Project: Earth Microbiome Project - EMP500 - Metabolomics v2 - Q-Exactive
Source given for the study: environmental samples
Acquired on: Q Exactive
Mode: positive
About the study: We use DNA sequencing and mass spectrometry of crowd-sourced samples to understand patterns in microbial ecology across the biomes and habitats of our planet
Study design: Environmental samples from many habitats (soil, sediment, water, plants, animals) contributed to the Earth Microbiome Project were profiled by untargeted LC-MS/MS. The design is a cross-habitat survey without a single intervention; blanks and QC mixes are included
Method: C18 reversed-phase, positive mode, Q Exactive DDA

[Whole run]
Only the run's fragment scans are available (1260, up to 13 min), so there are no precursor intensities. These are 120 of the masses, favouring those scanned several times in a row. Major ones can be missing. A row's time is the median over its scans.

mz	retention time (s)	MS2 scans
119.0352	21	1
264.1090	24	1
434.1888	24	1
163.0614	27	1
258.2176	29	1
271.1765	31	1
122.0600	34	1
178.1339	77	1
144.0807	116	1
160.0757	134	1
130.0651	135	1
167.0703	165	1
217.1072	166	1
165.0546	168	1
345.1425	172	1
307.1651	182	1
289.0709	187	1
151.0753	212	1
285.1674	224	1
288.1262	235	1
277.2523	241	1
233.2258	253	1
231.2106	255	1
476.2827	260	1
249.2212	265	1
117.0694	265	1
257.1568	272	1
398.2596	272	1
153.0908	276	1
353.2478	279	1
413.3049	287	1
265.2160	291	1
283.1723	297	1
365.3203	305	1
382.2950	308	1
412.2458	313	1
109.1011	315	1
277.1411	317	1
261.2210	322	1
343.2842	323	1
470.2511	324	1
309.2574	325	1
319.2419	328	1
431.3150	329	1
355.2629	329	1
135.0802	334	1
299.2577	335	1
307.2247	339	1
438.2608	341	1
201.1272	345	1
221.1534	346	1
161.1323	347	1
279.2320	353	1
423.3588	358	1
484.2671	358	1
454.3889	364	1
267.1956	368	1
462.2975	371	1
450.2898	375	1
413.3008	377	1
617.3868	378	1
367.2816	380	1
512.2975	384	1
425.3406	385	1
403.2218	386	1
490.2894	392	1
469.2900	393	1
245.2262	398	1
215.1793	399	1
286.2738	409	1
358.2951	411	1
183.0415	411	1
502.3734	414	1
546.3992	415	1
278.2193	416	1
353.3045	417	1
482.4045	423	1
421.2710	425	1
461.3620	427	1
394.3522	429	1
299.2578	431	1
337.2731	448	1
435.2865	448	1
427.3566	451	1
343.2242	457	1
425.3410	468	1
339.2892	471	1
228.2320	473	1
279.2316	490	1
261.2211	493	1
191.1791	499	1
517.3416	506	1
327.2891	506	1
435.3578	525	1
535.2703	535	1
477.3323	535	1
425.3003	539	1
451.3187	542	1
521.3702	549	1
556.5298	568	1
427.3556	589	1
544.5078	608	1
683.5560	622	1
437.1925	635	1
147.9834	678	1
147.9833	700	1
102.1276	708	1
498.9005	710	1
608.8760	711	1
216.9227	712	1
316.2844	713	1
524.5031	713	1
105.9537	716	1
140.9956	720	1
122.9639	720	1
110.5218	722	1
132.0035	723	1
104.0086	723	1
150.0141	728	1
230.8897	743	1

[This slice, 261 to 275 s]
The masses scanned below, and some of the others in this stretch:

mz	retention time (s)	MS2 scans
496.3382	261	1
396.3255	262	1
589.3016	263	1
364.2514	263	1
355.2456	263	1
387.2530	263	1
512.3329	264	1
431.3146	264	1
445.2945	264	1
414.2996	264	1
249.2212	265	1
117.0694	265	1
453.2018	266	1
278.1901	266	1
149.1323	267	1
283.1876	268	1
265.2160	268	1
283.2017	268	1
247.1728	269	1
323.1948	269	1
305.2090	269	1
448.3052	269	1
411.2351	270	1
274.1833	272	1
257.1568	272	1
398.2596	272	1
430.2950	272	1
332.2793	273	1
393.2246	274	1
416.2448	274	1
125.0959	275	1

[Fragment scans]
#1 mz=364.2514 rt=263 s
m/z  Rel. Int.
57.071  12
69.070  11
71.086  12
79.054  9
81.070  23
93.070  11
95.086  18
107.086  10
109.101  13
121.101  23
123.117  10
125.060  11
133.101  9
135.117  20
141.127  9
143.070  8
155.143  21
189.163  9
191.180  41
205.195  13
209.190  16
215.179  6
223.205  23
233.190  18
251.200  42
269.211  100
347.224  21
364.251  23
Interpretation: Precursor ion composition C18H38NO4S+; no structure assigned.
Assigned peaks:
- 364.251 C18H38NO4S+ precursor
- 347.224 C18H35O4S+ (loss of NH3)
- 269.211 C16H29O3+
- 251.200 C16H27O2+
- 233.190 C16H25O+
- 223.205 C15H27O+
- 215.179 C16H23+
- 209.190 C14H25O+
- 205.195 C15H25+
- 191.180 C14H23+
- 189.163 C14H21+
- 155.143 C10H19O+
- 143.070 C7H11O3+
- 141.127 C9H17O+
- 135.117 C10H15+
- 133.101 C10H13+
- 125.060 C7H9O2+
- 123.117 C9H15+
- 121.101 C9H13+
- 109.101 C8H13+
- 107.086 C8H11+
- 95.086 C7H11+
- 93.070 C7H9+
- 81.070 C6H9+
- 79.054 C6H7+
- 71.086 C5H11+
- 69.070 C5H9+
- 57.071 C4H9+

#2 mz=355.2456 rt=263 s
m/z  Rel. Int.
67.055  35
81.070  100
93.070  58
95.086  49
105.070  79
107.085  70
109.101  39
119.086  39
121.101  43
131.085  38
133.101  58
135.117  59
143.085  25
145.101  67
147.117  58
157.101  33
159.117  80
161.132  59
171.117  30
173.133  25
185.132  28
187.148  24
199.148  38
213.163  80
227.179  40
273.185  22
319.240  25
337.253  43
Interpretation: Fragments with one fitting formula: 173.133 C13H17+, 171.117 C13H15+, 161.132 C12H17+, 159.117 C12H15+, 157.101 C12H13+, 147.117 C11H15+, 145.101 C11H13+, 143.085 C11H11+, 135.117 C10H15+, 133.101 C10H13+, 131.085 C10H11+, 121.101 C9H13+, 119.086 C9H11+, 109.101 C8H13+, 107.085 C8H11+, 105.070 C8H9+, 95.086 C7H11+, 93.070 C7H9+, 81.070 C6H9+, 67.055 C5H7+. Ranked ion formulas (unconfirmed): C18H36NaO5+, score 0.09.

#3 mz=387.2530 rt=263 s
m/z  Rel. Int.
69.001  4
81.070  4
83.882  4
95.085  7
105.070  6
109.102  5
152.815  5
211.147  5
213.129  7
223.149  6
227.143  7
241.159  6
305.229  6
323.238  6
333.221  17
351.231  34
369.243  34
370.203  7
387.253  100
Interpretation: Composition C24H35O4+; not identified further. (p = 1.00). Class: Steroids and steroid derivatives.
Possible structures (probability):
- 12alpha-hydroxy-3-oxochola-4,6-dien-24-oate, CC(CCC(=O)O)C1CCC2C3C=CC4=CC(=O)CCC4(C)C3CC(O)C12C as [M+H]+ (20%)
- 3alpha,12alpha-Dihydroxy-6-oxo-5beta-chol-7-en-24-oic Acid, CC(CCC(=O)O)C1CCC2C3=CC(=O)C4CC(O)CCC4(C)C3CC(O)C21C as [M+H-H2O]+ (6%)
- not listed (74%)
Assigned peaks:
- 387.253 C24H35O4+ precursor
- 369.243 C24H33O3+ (loss of H2O)
- 351.231 C24H31O2+ (loss of 2 H2O)
- 333.221 C24H29O+ (loss of 3 H2O)
- 241.159 C17H21O+
- 227.143 C16H19O+
- 211.147 C16H19+
- 109.102 C8H13+
- 105.070 C8H9+
- 95.085 C7H11+
- 81.070 C6H9+

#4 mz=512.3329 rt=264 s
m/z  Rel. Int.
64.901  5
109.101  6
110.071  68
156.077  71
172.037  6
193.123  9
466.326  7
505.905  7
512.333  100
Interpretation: Ion C26H46N3O7+, likely [M+H]+ of C26H45N3O7; structure open. (p = 0.92).
Assigned peaks:
- 512.333 C26H46N3O7+ precursor
- 466.326 C25H44N3O5+ (loss of CH2O2)
- 156.077 C6H10N3O2+
- 110.071 C5H8N3+
- 109.101 C8H13+

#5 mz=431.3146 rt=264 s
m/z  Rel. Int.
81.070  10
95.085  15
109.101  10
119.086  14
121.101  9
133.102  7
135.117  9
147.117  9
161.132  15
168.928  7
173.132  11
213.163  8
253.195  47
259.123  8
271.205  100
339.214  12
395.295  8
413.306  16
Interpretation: Composition C27H43O4+; not identified further. (p = 1.00).
Assigned peaks:
- 413.306 C27H41O3+ (loss of H2O)
- 395.295 C27H39O2+ (loss of 2 H2O)
- 271.205 C19H27O+
- 253.195 C19H25+
- 213.163 C16H21+
- 173.132 C13H17+
- 161.132 C12H17+
- 147.117 C11H15+
- 135.117 C10H15+
- 133.102 C10H13+
- 121.101 C9H13+
- 119.086 C9H11+
- 109.101 C8H13+
- 95.085 C7H11+
- 81.070 C6H9+

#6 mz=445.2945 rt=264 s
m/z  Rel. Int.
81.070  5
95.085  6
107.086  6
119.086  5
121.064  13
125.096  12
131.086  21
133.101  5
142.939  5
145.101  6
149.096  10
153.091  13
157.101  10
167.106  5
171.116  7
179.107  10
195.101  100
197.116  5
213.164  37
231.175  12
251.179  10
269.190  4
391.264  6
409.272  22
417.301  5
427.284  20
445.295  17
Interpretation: Composition C27H41O5+; not identified further. (p = 0.99).
Assigned peaks:
- 445.295 C27H41O5+ precursor
- 427.284 C27H39O4+ (loss of H2O)
- 417.301 C26H41O4+ (loss of CO)
- 409.272 C27H37O3+ (loss of 2 H2O)
- 391.264 C27H35O2+ (loss of 3 H2O)
- 269.190 C19H25O+
- 251.179 C19H23+
- 213.164 C16H21+
- 197.116 C11H17O3+
- 195.101 C11H15O3+
- 179.107 C11H15O2+
- 171.116 C13H15+
- 167.106 C10H15O2+
- 157.101 C12H13+
- 153.091 C9H13O2+
- 149.096 C10H13O+
- 145.101 C11H13+
- 133.101 C10H13+
- 131.086 C10H11+
- 125.096 C8H13O+
- 121.064 C8H9O+
- 119.086 C9H11+
- 107.086 C8H11+
- 95.085 C7H11+
- 81.070 C6H9+

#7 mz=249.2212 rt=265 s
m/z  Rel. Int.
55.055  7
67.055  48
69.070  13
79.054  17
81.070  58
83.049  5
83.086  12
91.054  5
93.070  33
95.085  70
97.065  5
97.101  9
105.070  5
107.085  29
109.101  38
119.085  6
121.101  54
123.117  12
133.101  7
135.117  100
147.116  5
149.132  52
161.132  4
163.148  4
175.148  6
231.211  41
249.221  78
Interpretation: Composition C17H29O+; not identified further. (p = 1.00).
Assigned peaks:
- 249.221 C17H29O+ precursor
- 231.211 C17H27+ (loss of H2O)
- 175.148 C13H19+ (loss of C4H10O)
- 163.148 C12H19+ (loss of C5H10O)
- 161.132 C12H17+ (loss of C5H12O)
- 149.132 C11H17+
- 147.116 C11H15+
- 135.117 C10H15+
- 133.101 C10H13+
- 123.117 C9H15+
- 121.101 C9H13+
- 119.085 C9H11+
- 109.101 C8H13+
- 107.085 C8H11+
- 105.070 C8H9+
- 97.101 C7H13+
- 97.065 C6H9O+
- 95.085 C7H11+
- 93.070 C7H9+
- 91.054 C7H7+
- 83.086 C6H11+
- 83.049 C5H7O+
- 81.070 C6H9+
- 79.054 C6H7+
- 69.070 C5H9+
- 67.055 C5H7+
- 55.055 C4H7+

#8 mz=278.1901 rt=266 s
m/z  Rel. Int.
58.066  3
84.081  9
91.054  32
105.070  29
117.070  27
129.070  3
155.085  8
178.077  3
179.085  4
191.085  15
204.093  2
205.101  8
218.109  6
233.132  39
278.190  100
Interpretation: Putatively Amitriptyline (C20H23N, [M+H]+): CN(C)CCC=C1c2ccccc2CCc2ccccc21. (Benzenoids > Dibenzocycloheptenes).
Assigned peaks:
- 278.190 C20H24N+ precursor
- 233.132 C18H17+ (loss of C2H7N)
- 218.109 C17H14+•
- 205.101 C16H13+ (loss of C4H11N)
- 191.085 C15H11+ (loss of C5H13N)
- 179.085 C14H11+ (loss of C6H13N)
- 155.085 C12H11+
- 129.070 C10H9+
- 117.070 C9H9+
- 105.070 C8H9+
- 91.054 C7H7+ benzyl/tropylium
- 84.081 C5H10N+
- 58.066 C3H8N+ dimethyliminium

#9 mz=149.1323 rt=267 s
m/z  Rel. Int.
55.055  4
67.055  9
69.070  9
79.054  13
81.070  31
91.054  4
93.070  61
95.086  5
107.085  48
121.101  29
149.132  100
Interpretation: Composition C11H17+; not identified further. (p = 1.00).
Assigned peaks:
- 149.132 C11H17+ precursor
- 121.101 C9H13+ (loss of C2H4)
- 107.085 C8H11+ (loss of C3H6)
- 95.086 C7H11+ (loss of C4H6)
- 93.070 C7H9+ (loss of C4H8)
- 91.054 C7H7+ (loss of C4H10)
- 81.070 C6H9+ (loss of C5H8)
- 79.054 C6H7+ (loss of C5H10)
- 69.070 C5H9+ (loss of C6H8)
- 67.055 C5H7+ (loss of C6H10)
- 55.055 C4H7+ (loss of C7H10)

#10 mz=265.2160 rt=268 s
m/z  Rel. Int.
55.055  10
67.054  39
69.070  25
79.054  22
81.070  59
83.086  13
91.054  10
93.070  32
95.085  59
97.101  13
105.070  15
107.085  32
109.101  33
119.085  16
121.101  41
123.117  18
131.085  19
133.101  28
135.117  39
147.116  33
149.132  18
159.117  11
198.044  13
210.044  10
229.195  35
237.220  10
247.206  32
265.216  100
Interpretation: Composition C17H29O2+; not identified further. (p = 1.00). Class: Fatty Acyls.
Assigned peaks:
- 265.216 C17H29O2+ precursor
- 247.206 C17H27O+ (loss of H2O)
- 237.220 C16H29O+ (loss of CO)
- 229.195 C17H25+ (loss of 2 H2O)
- 149.132 C11H17+
- 147.116 C11H15+
- 135.117 C10H15+
- 133.101 C10H13+
- 131.085 C10H11+
- 123.117 C9H15+
- 121.101 C9H13+
- 119.085 C9H11+
- 109.101 C8H13+
- 107.085 C8H11+
- 105.070 C8H9+
- 97.101 C7H13+
- 95.085 C7H11+
- 93.070 C7H9+
- 91.054 C7H7+
- 83.086 C6H11+
- 81.070 C6H9+
- 79.054 C6H7+
- 69.070 C5H9+
- 67.054 C5H7+
- 55.055 C4H7+

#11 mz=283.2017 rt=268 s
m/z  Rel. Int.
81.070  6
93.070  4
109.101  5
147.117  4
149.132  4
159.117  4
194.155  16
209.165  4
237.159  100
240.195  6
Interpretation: Neutral losses: C2H6O to 237.159. Fragments with one fitting formula: 109.101 C8H13+, 81.070 C6H9+. Ranked ion formulas (unconfirmed): C15H27N2O3+, score 0.42.

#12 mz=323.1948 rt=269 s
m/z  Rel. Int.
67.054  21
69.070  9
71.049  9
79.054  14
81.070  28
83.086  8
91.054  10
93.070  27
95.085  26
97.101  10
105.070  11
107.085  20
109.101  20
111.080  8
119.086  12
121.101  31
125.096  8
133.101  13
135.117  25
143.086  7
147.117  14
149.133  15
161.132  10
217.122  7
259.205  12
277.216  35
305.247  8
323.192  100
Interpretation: Fragments with one fitting formula: 161.132 C12H17+, 149.133 C11H17+, 147.117 C11H15+, 143.086 C11H11+, 135.117 C10H15+, 133.101 C10H13+, 125.096 C8H13O+, 121.101 C9H13+, 119.086 C9H11+, 111.080 C7H11O+, 109.101 C8H13+, 107.085 C8H11+, 105.070 C8H9+, 97.101 C7H13+, 95.085 C7H11+, 93.070 C7H9+, 91.054 C7H7+, 83.086 C6H11+, 81.070 C6H9+, 79.054 C6H7+, 71.049 C4H7O+, 69.070 C5H9+, 67.054 C5H7+. Possible markers: 91.054 (benzyl or tropylium).

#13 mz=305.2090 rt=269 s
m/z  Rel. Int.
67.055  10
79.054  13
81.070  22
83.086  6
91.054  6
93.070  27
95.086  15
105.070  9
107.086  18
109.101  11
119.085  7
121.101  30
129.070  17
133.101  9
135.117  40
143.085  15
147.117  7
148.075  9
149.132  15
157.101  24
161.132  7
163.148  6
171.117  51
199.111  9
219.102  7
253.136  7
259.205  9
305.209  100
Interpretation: Fragments with one fitting formula: 163.148 C12H19+, 161.132 C12H17+, 157.101 C12H13+, 149.132 C11H17+, 147.117 C11H15+, 143.085 C11H11+, 135.117 C10H15+, 133.101 C10H13+, 121.101 C9H13+, 119.085 C9H11+, 109.101 C8H13+, 107.086 C8H11+, 105.070 C8H9+, 95.086 C7H11+, 93.070 C7H9+, 91.054 C7H7+, 83.086 C6H11+, 81.070 C6H9+, 79.054 C6H7+, 67.055 C5H7+.

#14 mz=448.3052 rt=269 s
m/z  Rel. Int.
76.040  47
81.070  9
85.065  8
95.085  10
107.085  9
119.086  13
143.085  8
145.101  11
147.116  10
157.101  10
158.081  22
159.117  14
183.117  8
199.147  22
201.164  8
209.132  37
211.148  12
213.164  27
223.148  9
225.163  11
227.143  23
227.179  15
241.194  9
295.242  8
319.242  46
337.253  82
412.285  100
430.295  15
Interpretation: Putatively glycocholic acid (C26H43NO6, [M+H-H2O]+): CC(CCC(=O)NCC(=O)O)C1CCC2C3C(O)CC4CC(O)CCC4(C)C3CC(O)C12C. Class: Lipids and lipid-like molecules > Steroids and steroid derivatives.
Assigned peaks:
- 430.295 C26H40NO4+ (loss of H2O)
- 412.285 C26H38NO3+ (loss of 2 H2O)
- 337.253 C24H33O+
- 319.242 C24H31+
- 295.242 C22H31+
- 241.194 C18H25+
- 227.179 C17H23+
- 227.143 C16H19O+
- 225.163 C17H21+
- 223.148 C17H19+
- 213.164 C16H21+
- 211.148 C16H19+
- 209.132 C16H17+
- 201.164 C15H21+
- 199.147 C15H19+
- 183.117 C14H15+
- 159.117 C12H15+
- 158.081 C7H12NO3+
- 157.101 C12H13+
- 147.116 C11H15+
- 145.101 C11H13+
- 119.086 C9H11+
- 107.085 C8H11+
- 95.085 C7H11+
- 85.065 C5H9O+
- 81.070 C6H9+
- 76.040 C2H6NO2+

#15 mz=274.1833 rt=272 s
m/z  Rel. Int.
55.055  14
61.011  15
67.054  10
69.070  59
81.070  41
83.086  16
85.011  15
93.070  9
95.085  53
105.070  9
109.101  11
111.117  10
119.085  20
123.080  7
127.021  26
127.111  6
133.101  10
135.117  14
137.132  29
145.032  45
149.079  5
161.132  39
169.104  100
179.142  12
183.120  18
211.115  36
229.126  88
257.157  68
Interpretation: Composition C14H28NO2S+; not identified further. (p = 0.93).
Assigned peaks:
- 257.157 C14H25O2S+ (loss of NH3)
- 229.126 C12H21O2S+ (loss of C2H7N)
- 211.115 C12H19OS+
- 183.120 C11H19S+ (loss of C3H9NO2)
- 169.104 C10H17S+
- 161.132 C12H17+
- 145.032 C6H9O2S+
- 137.132 C10H17+
- 135.117 C10H15+
- 133.101 C10H13+
- 127.111 C8H15O+
- 127.021 C6H7OS+
- 123.080 C8H11O+
- 119.085 C9H11+
- 111.117 C8H15+
- 109.101 C8H13+
- 105.070 C8H9+
- 95.085 C7H11+
- 93.070 C7H9+
- 85.011 C4H5S+
- 83.086 C6H11+
- 81.070 C6H9+
- 69.070 C5H9+
- 67.054 C5H7+
- 61.011 C2H5S+
- 55.055 C4H7+

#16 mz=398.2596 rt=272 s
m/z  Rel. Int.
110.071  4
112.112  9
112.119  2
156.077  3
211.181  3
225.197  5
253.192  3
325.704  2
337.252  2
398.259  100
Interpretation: Fragments with one fitting formula: 156.077 C6H10N3O2+, 112.112 C7H14N+, 110.071 C5H8N3+. Possible markers: 110.071 (histidine immonium).

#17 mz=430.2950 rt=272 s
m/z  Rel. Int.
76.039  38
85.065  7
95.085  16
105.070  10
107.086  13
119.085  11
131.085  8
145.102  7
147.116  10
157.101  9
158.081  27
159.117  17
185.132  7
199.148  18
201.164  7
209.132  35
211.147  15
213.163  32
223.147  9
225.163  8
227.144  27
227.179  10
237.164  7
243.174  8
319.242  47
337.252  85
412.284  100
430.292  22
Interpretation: Appears at about the same time as scan 14, and the two masses fit one molecule, C26H43NO6, as [M+H-H2O]+ there and [M+H-2H2O]+ here. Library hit: glycocholic acid; C26H43NO6; [M+H-2H2O]+; CC(CCC(=O)NCC(=O)O)C1CCC2C3C(O)CC4CC(O)CCC4(C)C3CC(O)C12C.
Assigned peaks:
- 430.292 C26H40NO4+ precursor
- 412.284 C26H38NO3+ (loss of H2O)
- 337.252 C24H33O+ (loss of C2H7NO3)
- 319.242 C24H31+
- 243.174 C17H23O+
- 237.164 C18H21+
- 227.179 C17H23+
- 227.144 C16H19O+
- 225.163 C17H21+
- 223.147 C17H19+
- 213.163 C16H21+
- 211.147 C16H19+
- 209.132 C16H17+
- 201.164 C15H21+
- 199.148 C15H19+
- 185.132 C14H17+
- 159.117 C12H15+
- 158.081 C7H12NO3+
- 157.101 C12H13+
- 147.116 C11H15+
- 145.102 C11H13+
- 131.085 C10H11+
- 119.085 C9H11+
- 107.086 C8H11+
- 105.070 C8H9+
- 95.085 C7H11+
- 85.065 C5H9O+
- 76.039 C2H6NO2+

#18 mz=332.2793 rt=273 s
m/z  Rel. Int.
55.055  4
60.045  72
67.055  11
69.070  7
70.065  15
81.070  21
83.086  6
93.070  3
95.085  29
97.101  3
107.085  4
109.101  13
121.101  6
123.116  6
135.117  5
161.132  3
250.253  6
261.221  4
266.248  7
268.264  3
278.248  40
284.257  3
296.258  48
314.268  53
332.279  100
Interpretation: Ion C18H38NO4+, likely [M+H]+ of C18H37NO4; structure open. (p = 0.92).
Possible structures for C18H37NO4 [M+H]+ (probability):
- OCC(O)CCCCCCCCCCC1CCC(O)C(CO)N1 (14%)
- not listed (86%)
Assigned peaks:
- 332.279 C18H38NO4+ precursor
- 314.268 C18H36NO3+ (loss of H2O)
- 296.258 C18H34NO2+ (loss of 2 H2O)
- 284.257 C17H34NO2+ (loss of CH4O2)
- 278.248 C18H32NO+ (loss of 3 H2O)
- 268.264 C17H34NO+ (loss of CH2O2 + H2O)
- 266.248 C17H32NO+
- 261.221 C18H29O+
- 250.253 C17H32N+
- 161.132 C12H17+
- 135.117 C10H15+
- 123.116 C9H15+
- 121.101 C9H13+
- 109.101 C8H13+
- 107.085 C8H11+
- 97.101 C7H13+
- 95.085 C7H11+
- 93.070 C7H9+
- 83.086 C6H11+
- 81.070 C6H9+
- 70.065 C4H8N+
- 69.070 C5H9+
- 67.055 C5H7+
- 60.045 C2H6NO+
- 55.055 C4H7+

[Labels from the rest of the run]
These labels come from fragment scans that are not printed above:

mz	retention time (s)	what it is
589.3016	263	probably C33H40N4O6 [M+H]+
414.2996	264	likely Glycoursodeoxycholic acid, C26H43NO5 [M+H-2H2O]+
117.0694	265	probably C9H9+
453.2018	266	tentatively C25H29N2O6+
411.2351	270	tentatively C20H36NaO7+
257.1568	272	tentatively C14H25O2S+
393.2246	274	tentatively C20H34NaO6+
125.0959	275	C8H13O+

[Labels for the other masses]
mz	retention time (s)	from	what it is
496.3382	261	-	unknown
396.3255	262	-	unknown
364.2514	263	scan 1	C18H38NO4S+
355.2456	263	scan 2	unknown
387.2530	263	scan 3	C24H35O4+
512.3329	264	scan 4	probably C26H45N3O7 [M+H]+
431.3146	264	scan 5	C27H43O4+
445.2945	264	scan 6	C27H41O5+
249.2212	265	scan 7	C17H29O+
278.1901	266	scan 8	putatively Amitriptyline, C20H23N [M+H]+
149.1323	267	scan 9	C11H17+
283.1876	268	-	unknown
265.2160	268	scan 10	C17H29O2+
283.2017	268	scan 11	unknown
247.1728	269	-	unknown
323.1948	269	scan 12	unknown
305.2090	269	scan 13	unknown
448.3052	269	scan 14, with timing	probably [M+H-H2O]+ of the molecule that gives 430.2950 (putatively glycocholic acid)
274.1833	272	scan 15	C14H28NO2S+
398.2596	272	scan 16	unknown
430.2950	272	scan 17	putatively glycocholic acid, C26H43NO6 [M+H-2H2O]+
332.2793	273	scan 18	probably C18H37NO4 [M+H]+
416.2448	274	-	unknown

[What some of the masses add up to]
- At 272 s, 2 masses probably come from one molecule, putatively glycocholic acid (C26H43NO6): 430.2950 [M+H-2H2O]+ and 448.3052 [M+H-H2O]+.